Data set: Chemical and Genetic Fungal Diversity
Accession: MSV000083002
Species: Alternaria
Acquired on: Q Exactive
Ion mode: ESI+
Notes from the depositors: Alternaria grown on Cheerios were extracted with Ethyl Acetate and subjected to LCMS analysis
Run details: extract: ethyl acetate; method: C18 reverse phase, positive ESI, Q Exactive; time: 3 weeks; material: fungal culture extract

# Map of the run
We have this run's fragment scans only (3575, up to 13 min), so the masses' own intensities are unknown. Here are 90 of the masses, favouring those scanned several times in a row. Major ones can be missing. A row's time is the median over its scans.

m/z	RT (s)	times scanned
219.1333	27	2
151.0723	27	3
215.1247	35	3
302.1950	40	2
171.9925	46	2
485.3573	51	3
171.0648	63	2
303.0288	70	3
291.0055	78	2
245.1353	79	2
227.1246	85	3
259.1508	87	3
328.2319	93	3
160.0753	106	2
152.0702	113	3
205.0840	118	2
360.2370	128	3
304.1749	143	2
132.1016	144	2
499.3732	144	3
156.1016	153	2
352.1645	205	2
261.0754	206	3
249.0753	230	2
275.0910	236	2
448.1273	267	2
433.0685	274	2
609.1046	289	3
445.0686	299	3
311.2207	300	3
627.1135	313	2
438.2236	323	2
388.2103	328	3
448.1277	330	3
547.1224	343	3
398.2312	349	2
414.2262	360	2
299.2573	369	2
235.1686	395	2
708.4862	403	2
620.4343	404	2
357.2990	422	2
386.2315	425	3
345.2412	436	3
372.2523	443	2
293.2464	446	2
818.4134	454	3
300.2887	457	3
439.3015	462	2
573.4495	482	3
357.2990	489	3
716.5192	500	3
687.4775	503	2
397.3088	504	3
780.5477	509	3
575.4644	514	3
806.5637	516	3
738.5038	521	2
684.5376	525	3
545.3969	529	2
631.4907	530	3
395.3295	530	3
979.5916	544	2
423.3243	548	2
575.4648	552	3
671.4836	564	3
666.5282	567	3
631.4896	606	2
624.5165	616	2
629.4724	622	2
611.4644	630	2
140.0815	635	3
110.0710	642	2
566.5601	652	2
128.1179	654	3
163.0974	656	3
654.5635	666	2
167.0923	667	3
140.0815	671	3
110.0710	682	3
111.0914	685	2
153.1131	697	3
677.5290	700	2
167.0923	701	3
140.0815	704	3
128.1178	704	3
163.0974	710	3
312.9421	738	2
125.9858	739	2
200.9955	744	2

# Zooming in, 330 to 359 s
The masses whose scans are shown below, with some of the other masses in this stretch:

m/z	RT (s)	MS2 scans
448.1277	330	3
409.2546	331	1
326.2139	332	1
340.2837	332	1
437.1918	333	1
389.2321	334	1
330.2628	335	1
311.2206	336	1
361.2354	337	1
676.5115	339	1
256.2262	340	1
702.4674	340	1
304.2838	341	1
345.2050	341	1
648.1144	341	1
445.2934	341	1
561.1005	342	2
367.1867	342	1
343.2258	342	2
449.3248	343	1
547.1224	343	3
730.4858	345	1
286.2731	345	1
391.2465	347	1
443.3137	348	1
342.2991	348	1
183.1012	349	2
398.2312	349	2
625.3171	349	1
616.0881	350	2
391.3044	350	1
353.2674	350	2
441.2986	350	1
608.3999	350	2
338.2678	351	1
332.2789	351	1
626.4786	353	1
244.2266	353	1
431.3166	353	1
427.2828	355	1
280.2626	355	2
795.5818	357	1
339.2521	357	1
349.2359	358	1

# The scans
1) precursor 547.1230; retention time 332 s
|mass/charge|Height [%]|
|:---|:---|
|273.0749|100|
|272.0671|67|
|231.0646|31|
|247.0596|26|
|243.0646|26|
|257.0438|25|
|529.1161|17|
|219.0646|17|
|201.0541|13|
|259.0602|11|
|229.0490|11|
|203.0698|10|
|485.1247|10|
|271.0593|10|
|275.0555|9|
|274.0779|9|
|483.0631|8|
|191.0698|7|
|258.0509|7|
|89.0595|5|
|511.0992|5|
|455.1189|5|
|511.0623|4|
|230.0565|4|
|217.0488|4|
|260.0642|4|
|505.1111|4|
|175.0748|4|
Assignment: Ion C29H23O11+, likely [M+H]+ of C29H22O11; structure open. Confidence 0.90.
Peaks:
  89.0595 C4H9O2+
  191.0698 C11H11O3+
  201.0541 C12H9O3+
  203.0698 C12H11O3+
  217.0488 C12H9O4+
  219.0646 C12H11O4+
  229.0490 C13H9O4+
  231.0646 C13H11O4+
  243.0646 C14H11O4+
  247.0596 C13H11O5+
  257.0438 C14H9O5+
  259.0602 C14H11O5+
  271.0593 C15H11O5+
  272.0671 C15H12O5+•
  273.0749 C15H13O5+

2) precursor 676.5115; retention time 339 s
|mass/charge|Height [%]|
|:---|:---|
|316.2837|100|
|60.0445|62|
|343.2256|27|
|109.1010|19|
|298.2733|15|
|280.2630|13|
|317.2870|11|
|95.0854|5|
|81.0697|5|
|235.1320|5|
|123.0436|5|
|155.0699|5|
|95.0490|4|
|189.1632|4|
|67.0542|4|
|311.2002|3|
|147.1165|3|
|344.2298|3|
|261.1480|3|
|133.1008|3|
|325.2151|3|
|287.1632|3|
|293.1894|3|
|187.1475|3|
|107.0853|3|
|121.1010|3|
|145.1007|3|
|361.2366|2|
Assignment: Candidate ion formulas, none certain: C40H70NO7+ 0.55. If right, neutral C40H69NO7, [M+H]+. Assuming C40H70NO7+: peaks explained: 343.2256 C22H31O3+, 316.2837 C18H38NO3+, 298.2733 C18H36NO2+, 280.2630 C18H34NO+, 235.1320 C14H19O3+, 155.0699 C8H11O3+, 123.0436 C7H7O2+, 109.1010 C8H13+, 95.0854 C7H11+, 81.0697 C6H9+, 60.0445 C2H6NO+.

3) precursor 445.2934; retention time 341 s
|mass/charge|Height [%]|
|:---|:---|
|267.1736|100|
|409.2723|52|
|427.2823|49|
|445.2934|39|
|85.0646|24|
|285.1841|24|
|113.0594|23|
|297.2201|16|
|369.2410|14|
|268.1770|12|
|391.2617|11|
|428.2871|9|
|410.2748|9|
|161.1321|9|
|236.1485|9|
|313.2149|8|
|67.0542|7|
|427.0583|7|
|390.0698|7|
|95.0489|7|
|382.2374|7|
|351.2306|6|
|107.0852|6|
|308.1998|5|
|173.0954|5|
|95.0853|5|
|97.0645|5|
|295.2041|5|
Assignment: The ion is C27H41O5+. Confidence 1.00.
Peaks:
  67.0542 C5H7+
  85.0646 C5H9O+
  95.0489 C6H7O+
  95.0853 C7H11+
  97.0645 C6H9O+
  107.0852 C8H11+
  113.0594 C6H9O2+
  161.1321 C12H17+
  173.0954 C12H13O+
  267.1736 C19H23O+
  285.1841 C19H25O2+
  295.2041 C21H27O+
  297.2201 C21H29O+
  313.2149 C21H29O2+
  351.2306 C24H31O2+
  369.2410 C24H33O3+
  391.2617 C27H35O2+
  409.2723 C27H37O3+
  427.2823 C27H39O4+
  445.2934 C27H41O5+ precursor

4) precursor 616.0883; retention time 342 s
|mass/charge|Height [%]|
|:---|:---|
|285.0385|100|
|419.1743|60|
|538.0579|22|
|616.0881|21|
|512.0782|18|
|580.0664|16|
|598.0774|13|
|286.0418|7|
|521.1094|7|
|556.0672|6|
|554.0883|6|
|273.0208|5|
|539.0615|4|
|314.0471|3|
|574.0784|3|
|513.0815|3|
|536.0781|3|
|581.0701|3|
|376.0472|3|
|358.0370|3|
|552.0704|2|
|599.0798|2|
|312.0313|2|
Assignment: Level 4: C28H24BrF2N3O6 | [M+H]+.
Peaks:
  273.0208 C11H7F2O6+
  419.1743 C25H24FN2O3+
  554.0883 C27H23BrF2N3O3+
  556.0672 C26H21BrF2N3O4+
  580.0664 C28H21BrF2N3O4+
  598.0774 C28H23BrF2N3O5+
  616.0881 C28H25BrF2N3O6+ precursor

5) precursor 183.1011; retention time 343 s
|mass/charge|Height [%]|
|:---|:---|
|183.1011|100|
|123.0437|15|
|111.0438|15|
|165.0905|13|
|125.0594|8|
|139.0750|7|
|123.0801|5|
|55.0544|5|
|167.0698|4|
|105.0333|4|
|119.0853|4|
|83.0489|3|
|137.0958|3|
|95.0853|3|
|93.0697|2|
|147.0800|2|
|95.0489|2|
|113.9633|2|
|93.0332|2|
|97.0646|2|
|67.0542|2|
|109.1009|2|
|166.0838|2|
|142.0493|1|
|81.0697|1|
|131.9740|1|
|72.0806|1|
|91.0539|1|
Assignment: The ion is C10H15O3+. Confidence 1.00.
Peaks:
  55.0544 C4H7+
  67.0542 C5H7+
  81.0697 C6H9+
  83.0489 C5H7O+
  91.0539 C7H7+
  93.0332 C6H5O+
  93.0697 C7H9+
  95.0489 C6H7O+
  95.0853 C7H11+
  97.0646 C6H9O+
  105.0333 C7H5O+
  109.1009 C8H13+
  111.0438 C6H7O2+
  119.0853 C9H11+
  123.0437 C7H7O2+
  123.0801 C8H11O+
  125.0594 C7H9O2+
  137.0958 C9H13O+
  139.0750 C8H11O2+
  147.0800 C10H11O+
  165.0905 C10H13O2+
  167.0698 C9H11O3+
  183.1011 C10H15O3+ precursor

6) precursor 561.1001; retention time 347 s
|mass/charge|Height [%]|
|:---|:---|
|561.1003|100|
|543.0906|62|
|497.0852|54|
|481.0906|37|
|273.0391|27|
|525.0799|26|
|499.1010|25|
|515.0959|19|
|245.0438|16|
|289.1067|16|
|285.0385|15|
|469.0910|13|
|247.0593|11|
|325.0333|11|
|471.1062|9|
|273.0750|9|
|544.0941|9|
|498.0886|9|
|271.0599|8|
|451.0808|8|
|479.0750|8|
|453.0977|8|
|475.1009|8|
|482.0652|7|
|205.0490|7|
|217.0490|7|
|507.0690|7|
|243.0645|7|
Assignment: Ion C29H21O12+, likely [M+H]+ of C29H20O12; structure open. Confidence 0.96.
Structure candidates for C29H20O12 [M+H]+, most likely first:
  Alternarlactone B, COc1cc(O)c2c(c1)C1=CC(=O)C3(O)Oc4c(O)cc5oc(=O)c6c(O)cc(OC)cc6c5c4C3C1(C)OC2=O (13%)
  Verrulactone E, COc1cc(O)c2c(c1)C1=CC(=O)C3(O)c4c(OC)cc(O)c5c(=O)oc6cc(O)c(O)c(c6c45)C3C1(C)OC2=O (10%)
  something else (77%)
Peaks:
  205.0490 C11H9O4+
  217.0490 C12H9O4+
  243.0645 C14H11O4+
  245.0438 C13H9O5+
  247.0593 C13H11O5+
  271.0599 C15H11O5+
  273.0391 C14H9O6+
  273.0750 C15H13O5+
  285.0385 C15H9O6+
  325.0333 C17H9O7+
  451.0808 C27H15O7+
  469.0910 C27H17O8+
  471.1062 C27H19O8+
  475.1009 C26H19O9+
  479.0750 C28H15O8+
  481.0906 C28H17O8+
  497.0852 C28H17O9+
  499.1010 C28H19O9+
  507.0690 C29H15O9+
  515.0959 C28H19O10+
  525.0799 C29H17O10+
  543.0906 C29H19O11+
  561.1003 C29H21O12+ precursor

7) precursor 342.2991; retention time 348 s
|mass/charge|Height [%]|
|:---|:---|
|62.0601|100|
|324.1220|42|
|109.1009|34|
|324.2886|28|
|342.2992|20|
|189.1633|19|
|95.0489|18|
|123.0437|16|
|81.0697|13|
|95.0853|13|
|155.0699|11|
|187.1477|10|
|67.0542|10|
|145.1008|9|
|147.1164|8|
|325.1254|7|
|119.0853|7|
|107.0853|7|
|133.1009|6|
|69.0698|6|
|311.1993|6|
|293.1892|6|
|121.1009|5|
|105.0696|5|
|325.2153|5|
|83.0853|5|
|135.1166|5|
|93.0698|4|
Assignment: Ion C20H40NO3+, likely [M+H]+ of C20H39NO3; structure open. Confidence 0.97.
Peaks:
  62.0601 C2H8NO+
  67.0542 C5H7+
  69.0698 C5H9+
  81.0697 C6H9+
  83.0853 C6H11+
  93.0698 C7H9+
  95.0489 C6H7O+
  95.0853 C7H11+
  105.0696 C8H9+
  107.0853 C8H11+
  109.1009 C8H13+
  119.0853 C9H11+
  123.0437 C7H7O2+
  133.1009 C10H13+
  135.1166 C10H15+
  145.1008 C11H13+
  147.1164 C11H15+
  155.0699 C8H11O3+
  187.1477 C14H19+
  324.2886 C20H38NO2+
  342.2992 C20H40NO3+ precursor

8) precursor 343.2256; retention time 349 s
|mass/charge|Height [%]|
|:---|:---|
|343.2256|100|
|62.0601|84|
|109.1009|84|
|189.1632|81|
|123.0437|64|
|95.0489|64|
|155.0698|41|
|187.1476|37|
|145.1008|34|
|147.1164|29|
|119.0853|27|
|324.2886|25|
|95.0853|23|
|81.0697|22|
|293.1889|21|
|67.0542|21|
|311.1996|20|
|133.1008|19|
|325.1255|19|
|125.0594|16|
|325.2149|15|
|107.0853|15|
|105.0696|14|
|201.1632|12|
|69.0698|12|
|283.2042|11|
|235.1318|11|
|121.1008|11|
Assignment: The ion is C22H31O3+. Confidence 1.00.
Peaks:
  67.0542 C5H7+
  69.0698 C5H9+
  81.0697 C6H9+
  95.0489 C6H7O+
  95.0853 C7H11+
  105.0696 C8H9+
  107.0853 C8H11+
  109.1009 C8H13+
  119.0853 C9H11+
  123.0437 C7H7O2+
  125.0594 C7H9O2+
  133.1008 C10H13+
  145.1008 C11H13+
  147.1164 C11H15+
  155.0698 C8H11O3+
  187.1476 C14H19+
  189.1632 C14H21+
  201.1632 C15H21+
  235.1318 C14H19O3+
  283.2042 C20H27O+
  293.1889 C21H25O+
  311.1996 C21H27O2+
  325.2149 C22H29O2+
  343.2256 C22H31O3+ precursor

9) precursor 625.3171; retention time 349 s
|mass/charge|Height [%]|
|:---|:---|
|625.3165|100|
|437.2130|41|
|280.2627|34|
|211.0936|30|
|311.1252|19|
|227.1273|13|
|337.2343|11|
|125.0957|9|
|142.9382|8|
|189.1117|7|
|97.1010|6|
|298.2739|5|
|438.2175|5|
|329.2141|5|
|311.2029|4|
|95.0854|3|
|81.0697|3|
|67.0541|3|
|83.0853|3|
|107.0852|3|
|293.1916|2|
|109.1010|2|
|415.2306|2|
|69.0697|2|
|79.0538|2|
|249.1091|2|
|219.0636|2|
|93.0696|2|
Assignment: Ion formula probably C30H50NaO12+.
Peaks:
  67.0541 C5H7+
  69.0697 C5H9+
  81.0697 C6H9+
  83.0853 C6H11+
  95.0854 C7H11+
  97.1010 C7H13+
  107.0852 C8H11+
  109.1010 C8H13+
  125.0957 C8H13O+
  189.1117 C9H17O4+
  211.0936 C9H16NaO4+
  227.1273 C12H19O4+
  337.2343 C18H34NaO4+
  437.2130 C21H34NaO8+
  625.3165 C30H50NaO12+ precursor

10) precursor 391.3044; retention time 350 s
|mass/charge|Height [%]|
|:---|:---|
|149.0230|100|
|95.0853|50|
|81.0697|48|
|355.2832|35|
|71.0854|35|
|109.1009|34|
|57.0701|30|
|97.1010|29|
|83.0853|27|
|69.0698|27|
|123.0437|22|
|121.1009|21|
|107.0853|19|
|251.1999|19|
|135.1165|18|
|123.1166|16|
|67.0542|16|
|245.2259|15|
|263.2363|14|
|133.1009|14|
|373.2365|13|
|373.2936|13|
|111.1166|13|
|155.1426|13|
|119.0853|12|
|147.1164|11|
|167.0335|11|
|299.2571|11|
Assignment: Ion C21H43O6+, likely [M+H]+ of C21H42O6; structure open. Confidence 0.98. Class: Fatty Acyls.
Peaks:
  57.0701 C4H9+
  67.0542 C5H7+
  69.0698 C5H9+
  71.0854 C5H11+
  81.0697 C6H9+
  83.0853 C6H11+
  95.0853 C7H11+
  97.1010 C7H13+
  107.0853 C8H11+
  109.1009 C8H13+
  111.1166 C8H15+
  119.0853 C9H11+
  123.0437 C7H7O2+
  123.1166 C9H15+
  133.1009 C10H13+
  135.1165 C10H15+
  147.1164 C11H15+
  155.1426 C10H19O+
  245.2259 C18H29+
  263.2363 C18H31O+
  299.2571 C18H35O3+
  355.2832 C21H39O4+
  373.2936 C21H41O5+

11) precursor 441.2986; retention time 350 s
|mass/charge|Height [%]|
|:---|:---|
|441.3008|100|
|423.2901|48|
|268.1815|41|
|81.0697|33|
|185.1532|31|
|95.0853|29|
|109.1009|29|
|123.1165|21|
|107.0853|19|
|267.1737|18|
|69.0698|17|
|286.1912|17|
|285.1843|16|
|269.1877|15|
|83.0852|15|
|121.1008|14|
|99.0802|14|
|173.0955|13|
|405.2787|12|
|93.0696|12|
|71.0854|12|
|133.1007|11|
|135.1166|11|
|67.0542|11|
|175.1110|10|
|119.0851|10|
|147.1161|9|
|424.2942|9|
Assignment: Ion C28H41O4+, likely [M+H]+ of C28H40O4; structure open. Confidence 0.77. Class: Steroids and steroid derivatives.
Structure candidates for C28H40O4 [M+H]+, most likely first:
  CC(C=CC(C)C1CCC2C3=C(CCC21C)C1(C)CCC(O)CC1=CC3=O)C(C)C(=O)O (in silico) (11%)
  something else (89%)
Peaks:
  67.0542 C5H7+
  69.0698 C5H9+
  71.0854 C5H11+
  81.0697 C6H9+
  83.0852 C6H11+
  93.0696 C7H9+
  95.0853 C7H11+
  99.0802 C6H11O+
  107.0853 C8H11+
  109.1009 C8H13+
  119.0851 C9H11+
  123.1165 C9H15+
  133.1007 C10H13+
  135.1166 C10H15+
  147.1161 C11H15+
  173.0955 C12H13O+
  175.1110 C12H15O+
  185.1532 C11H21O2+
  267.1737 C19H23O+
  268.1815 C19H24O+•
  285.1843 C19H25O2+
  286.1912 C19H26O2+•
  405.2787 C28H37O2+
  441.3008 C28H41O4+ precursor

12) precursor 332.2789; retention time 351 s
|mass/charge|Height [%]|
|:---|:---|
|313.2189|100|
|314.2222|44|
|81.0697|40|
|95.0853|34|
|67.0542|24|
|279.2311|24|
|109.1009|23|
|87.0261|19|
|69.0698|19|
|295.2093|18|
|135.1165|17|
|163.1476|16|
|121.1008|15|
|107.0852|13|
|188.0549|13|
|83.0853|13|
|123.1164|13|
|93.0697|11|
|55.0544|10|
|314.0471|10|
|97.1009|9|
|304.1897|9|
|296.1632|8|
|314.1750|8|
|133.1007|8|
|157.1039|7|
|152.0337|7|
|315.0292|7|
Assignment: Ion formula probably C18H38NO4+. This ion alone may not settle the call. Confidence 0.62.
Peaks:
  55.0544 C4H7+
  67.0542 C5H7+
  69.0698 C5H9+
  81.0697 C6H9+
  83.0853 C6H11+
  93.0697 C7H9+
  95.0853 C7H11+
  97.1009 C7H13+
  107.0852 C8H11+
  109.1009 C8H13+
  123.1164 C9H15+
  133.1007 C10H13+
  135.1165 C10H15+
  163.1476 C12H19+
  279.2311 C18H31O2+

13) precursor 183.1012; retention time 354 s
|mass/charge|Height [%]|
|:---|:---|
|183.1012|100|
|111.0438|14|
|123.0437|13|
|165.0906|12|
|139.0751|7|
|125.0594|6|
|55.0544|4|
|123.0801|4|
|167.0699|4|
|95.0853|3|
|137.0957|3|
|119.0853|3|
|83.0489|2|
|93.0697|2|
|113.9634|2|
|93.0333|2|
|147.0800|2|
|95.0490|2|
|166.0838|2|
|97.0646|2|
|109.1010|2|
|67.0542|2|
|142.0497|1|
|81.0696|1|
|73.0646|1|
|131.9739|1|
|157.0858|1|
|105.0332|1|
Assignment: The ion is C10H15O3+. Confidence 1.00.
Peaks:
  55.0544 C4H7+
  67.0542 C5H7+
  73.0646 C4H9O+
  81.0696 C6H9+
  83.0489 C5H7O+
  93.0333 C6H5O+
  93.0697 C7H9+
  95.0490 C6H7O+
  95.0853 C7H11+
  97.0646 C6H9O+
  105.0332 C7H5O+
  109.1010 C8H13+
  111.0438 C6H7O2+
  119.0853 C9H11+
  123.0437 C7H7O2+
  123.0801 C8H11O+
  125.0594 C7H9O2+
  137.0957 C9H13O+
  139.0751 C8H11O2+
  147.0800 C10H11O+
  157.0858 C8H13O3+
  165.0906 C10H13O2+
  167.0699 C9H11O3+
  183.1012 C10H15O3+ precursor

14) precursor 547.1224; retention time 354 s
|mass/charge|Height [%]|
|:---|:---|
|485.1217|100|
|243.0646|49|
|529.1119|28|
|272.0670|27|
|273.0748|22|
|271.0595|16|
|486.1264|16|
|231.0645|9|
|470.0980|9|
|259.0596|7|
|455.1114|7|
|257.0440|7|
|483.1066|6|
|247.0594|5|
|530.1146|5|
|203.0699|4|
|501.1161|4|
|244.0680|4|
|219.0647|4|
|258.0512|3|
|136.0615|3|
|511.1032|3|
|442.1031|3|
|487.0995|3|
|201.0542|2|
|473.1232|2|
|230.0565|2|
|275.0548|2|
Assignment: Ion formula probably C29H23O11+. Confidence 0.81.
Peaks:
  203.0699 C12H11O3+
  231.0645 C13H11O4+
  243.0646 C14H11O4+
  247.0594 C13H11O5+
  257.0440 C14H9O5+
  259.0596 C14H11O5+
  271.0595 C15H11O5+
  272.0670 C15H12O5+•
  273.0748 C15H13O5+
  455.1114 C27H19O7+
  483.1066 C28H19O8+
  485.1217 C28H21O8+
  501.1161 C28H21O9+
  529.1119 C29H21O10+

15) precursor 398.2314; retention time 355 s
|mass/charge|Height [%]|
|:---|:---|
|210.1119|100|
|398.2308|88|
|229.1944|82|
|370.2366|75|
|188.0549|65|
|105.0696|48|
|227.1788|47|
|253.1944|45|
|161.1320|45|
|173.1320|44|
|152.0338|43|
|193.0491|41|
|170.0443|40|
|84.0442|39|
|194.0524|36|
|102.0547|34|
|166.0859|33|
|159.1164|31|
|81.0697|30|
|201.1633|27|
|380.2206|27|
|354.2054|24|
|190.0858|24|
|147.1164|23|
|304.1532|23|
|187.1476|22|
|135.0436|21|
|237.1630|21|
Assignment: Ion C24H32NO4+, likely [M+H]+ of C24H31NO4; structure open. Confidence 0.86.
Structure candidates for C24H31NO4 [M+H]+, most likely first:
  Altercrasin E, CC=CC1C=C2C=CC3CC(C)CCC3C2(C)C(=O)C12C(=O)NC(C(C)O)C2=O (15%)
  CC=CC=CC1C=CC2CC(C)C=CC2C1(C)C(O)=C1C(=O)NC(C(C)O)C1=O (in silico) (10%)
  something else (75%)
Peaks:
  81.0697 C6H9+
  84.0442 C4H6NO+
  102.0547 C4H8NO2+
  105.0696 C8H9+
  135.0436 C8H7O2+
  147.1164 C11H15+
  152.0338 C7H6NO3+
  159.1164 C12H15+
  161.1320 C12H17+
  166.0859 C9H12NO2+
  170.0443 C7H8NO4+
  173.1320 C13H17+
  187.1476 C14H19+
  190.0858 C11H12NO2+
  193.0491 C10H9O4+
  201.1633 C15H21+
  210.1119 C11H16NO3+
  227.1788 C17H23+
  229.1944 C17H25+
  237.1630 C18H21+
  253.1944 C19H25+
  304.1532 C17H22NO4+
  354.2054 C22H28NO3+
  370.2366 C23H32NO3+
  380.2206 C24H30NO3+
  398.2308 C24H32NO4+ precursor

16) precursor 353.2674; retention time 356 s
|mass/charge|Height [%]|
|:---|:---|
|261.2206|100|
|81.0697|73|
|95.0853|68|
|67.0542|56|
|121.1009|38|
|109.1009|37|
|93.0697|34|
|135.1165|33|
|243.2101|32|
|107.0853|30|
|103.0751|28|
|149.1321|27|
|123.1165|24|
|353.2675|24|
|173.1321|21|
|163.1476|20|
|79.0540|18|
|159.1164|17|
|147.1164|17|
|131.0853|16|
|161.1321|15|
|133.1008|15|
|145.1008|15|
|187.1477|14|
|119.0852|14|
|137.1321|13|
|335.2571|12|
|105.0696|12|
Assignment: [M+H]+ of MG 18:3, C21H36O4. Confidence 0.93.
Peaks:
  67.0542 C5H7+
  79.0540 C6H7+
  81.0697 C6H9+
  93.0697 C7H9+
  95.0853 C7H11+
  103.0751 C5H11O2+
  105.0696 C8H9+
  107.0853 C8H11+
  109.1009 C8H13+
  119.0852 C9H11+
  123.1165 C9H15+
  131.0853 C10H11+
  133.1008 C10H13+
  135.1165 C10H15+
  137.1321 C10H17+
  145.1008 C11H13+
  147.1164 C11H15+
  149.1321 C11H17+
  159.1164 C12H15+
  161.1321 C12H17+
  163.1476 C12H19+
  173.1321 C13H17+
  187.1477 C14H19+
  243.2101 C18H27+
  261.2206 C18H29O+
  335.2571 C21H35O3+
  353.2675 C21H37O4+ precursor

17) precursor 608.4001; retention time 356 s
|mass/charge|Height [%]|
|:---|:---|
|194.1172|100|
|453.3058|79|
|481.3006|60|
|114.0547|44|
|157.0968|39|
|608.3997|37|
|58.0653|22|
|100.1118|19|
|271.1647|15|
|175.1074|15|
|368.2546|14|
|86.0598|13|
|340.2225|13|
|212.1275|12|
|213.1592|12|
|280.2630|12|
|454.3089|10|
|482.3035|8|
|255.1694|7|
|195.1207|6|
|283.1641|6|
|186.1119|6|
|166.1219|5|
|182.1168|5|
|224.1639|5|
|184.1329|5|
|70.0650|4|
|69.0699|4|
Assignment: Ion C31H54N5O7+, likely [M+H]+ of C31H53N5O7; structure open. Confidence 1.00.
Structure candidates for C31H53N5O7 [M+H]+, most likely first:
  CCC(C)C1NC(=O)C2CCCN2C(=O)C(C(C)CC)OC(=O)CCNC(=O)C(C)N(C)C(=O)C(C(C)CC)N(C)C1=O (7%)
  CCC(C)C1N=C(O)C2CCCN2C(=O)C(CC(C)C)OC(=O)CCN=C(O)C(C)N(C)C(=O)C(C(C)CC)N(C)C1=O (6%)
  something else (87%)
Peaks:
  58.0653 C3H8N+
  69.0699 C5H9+
  70.0650 C4H8N+
  86.0598 C4H8NO+
  100.1118 C6H14N+
  114.0547 C5H8NO2+
  157.0968 C7H13N2O2+
  166.1219 C10H16NO+
  175.1074 C7H15N2O3+
  182.1168 C10H16NO2+
  184.1329 C10H18NO2+
  186.1119 C9H16NO3+
  194.1172 C11H16NO2+
  212.1275 C11H18NO3+
  213.1592 C11H21N2O2+
  224.1639 C13H22NO2+
  255.1694 C13H23N2O3+
  271.1647 C13H23N2O4+
  280.2630 C18H34NO+
  283.1641 C14H23N2O4+
  340.2225 C17H30N3O4+
  453.3058 C23H41N4O5+
  481.3006 C24H41N4O6+
  608.3997 C31H54N5O7+ precursor

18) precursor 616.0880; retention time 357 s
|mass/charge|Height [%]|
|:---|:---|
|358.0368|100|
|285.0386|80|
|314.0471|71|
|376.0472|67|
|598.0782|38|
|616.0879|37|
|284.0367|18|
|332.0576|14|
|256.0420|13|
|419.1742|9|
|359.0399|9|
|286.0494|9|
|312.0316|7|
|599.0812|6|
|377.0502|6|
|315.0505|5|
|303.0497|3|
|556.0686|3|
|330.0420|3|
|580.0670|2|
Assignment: Candidate ion formulas, none certain: C20H27NO19P+ 0.34. Neutral losses: H2O to 598.0782.

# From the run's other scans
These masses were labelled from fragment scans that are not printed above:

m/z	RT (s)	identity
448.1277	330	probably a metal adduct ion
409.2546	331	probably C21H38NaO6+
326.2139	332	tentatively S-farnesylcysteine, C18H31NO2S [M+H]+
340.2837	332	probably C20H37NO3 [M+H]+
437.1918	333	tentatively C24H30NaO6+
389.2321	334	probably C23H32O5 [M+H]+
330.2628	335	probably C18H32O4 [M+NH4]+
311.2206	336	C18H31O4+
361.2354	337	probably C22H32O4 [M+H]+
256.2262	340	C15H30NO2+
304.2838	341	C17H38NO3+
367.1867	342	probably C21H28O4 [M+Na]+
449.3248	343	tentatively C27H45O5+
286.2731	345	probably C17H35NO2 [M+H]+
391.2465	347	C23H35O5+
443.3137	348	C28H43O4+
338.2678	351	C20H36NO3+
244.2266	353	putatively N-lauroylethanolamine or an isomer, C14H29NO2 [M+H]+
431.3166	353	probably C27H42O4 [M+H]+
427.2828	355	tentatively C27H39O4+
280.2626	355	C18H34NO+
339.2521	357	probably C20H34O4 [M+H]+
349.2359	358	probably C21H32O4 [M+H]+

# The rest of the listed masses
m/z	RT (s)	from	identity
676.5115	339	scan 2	no label
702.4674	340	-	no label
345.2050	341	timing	probably [M+H]+ of the molecule that gives 367.1867 (C21H28O4)
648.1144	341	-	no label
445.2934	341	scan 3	C27H41O5+
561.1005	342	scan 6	probably C29H20O12 [M+H]+
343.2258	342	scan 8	C22H31O3+
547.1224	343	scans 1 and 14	probably C29H22O11 [M+H]+
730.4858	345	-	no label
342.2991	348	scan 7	probably C20H39NO3 [M+H]+
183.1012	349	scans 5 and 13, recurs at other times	C10H15O3+ (perhaps background, or a peak's tail)
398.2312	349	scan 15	probably C24H31NO4 [M+H]+
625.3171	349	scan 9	tentatively C30H50NaO12+
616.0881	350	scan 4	probably C28H24BrF2N3O6 [M+H]+
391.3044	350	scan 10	probably C21H42O6 [M+H]+
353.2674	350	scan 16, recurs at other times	MG 18:3, C21H36O4 [M+H]+ (perhaps background, or a peak's tail)
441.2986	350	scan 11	probably C28H40O4 [M+H]+
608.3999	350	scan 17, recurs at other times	probably C31H53N5O7 [M+H]+ (perhaps background, or a peak's tail)
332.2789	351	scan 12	tentatively C18H38NO4+
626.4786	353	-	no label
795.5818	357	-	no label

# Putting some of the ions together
- At 342 s, 2 masses probably come from one molecule, C21H28O4: 367.1867 [M+Na]+ and 345.2050 [M+H]+.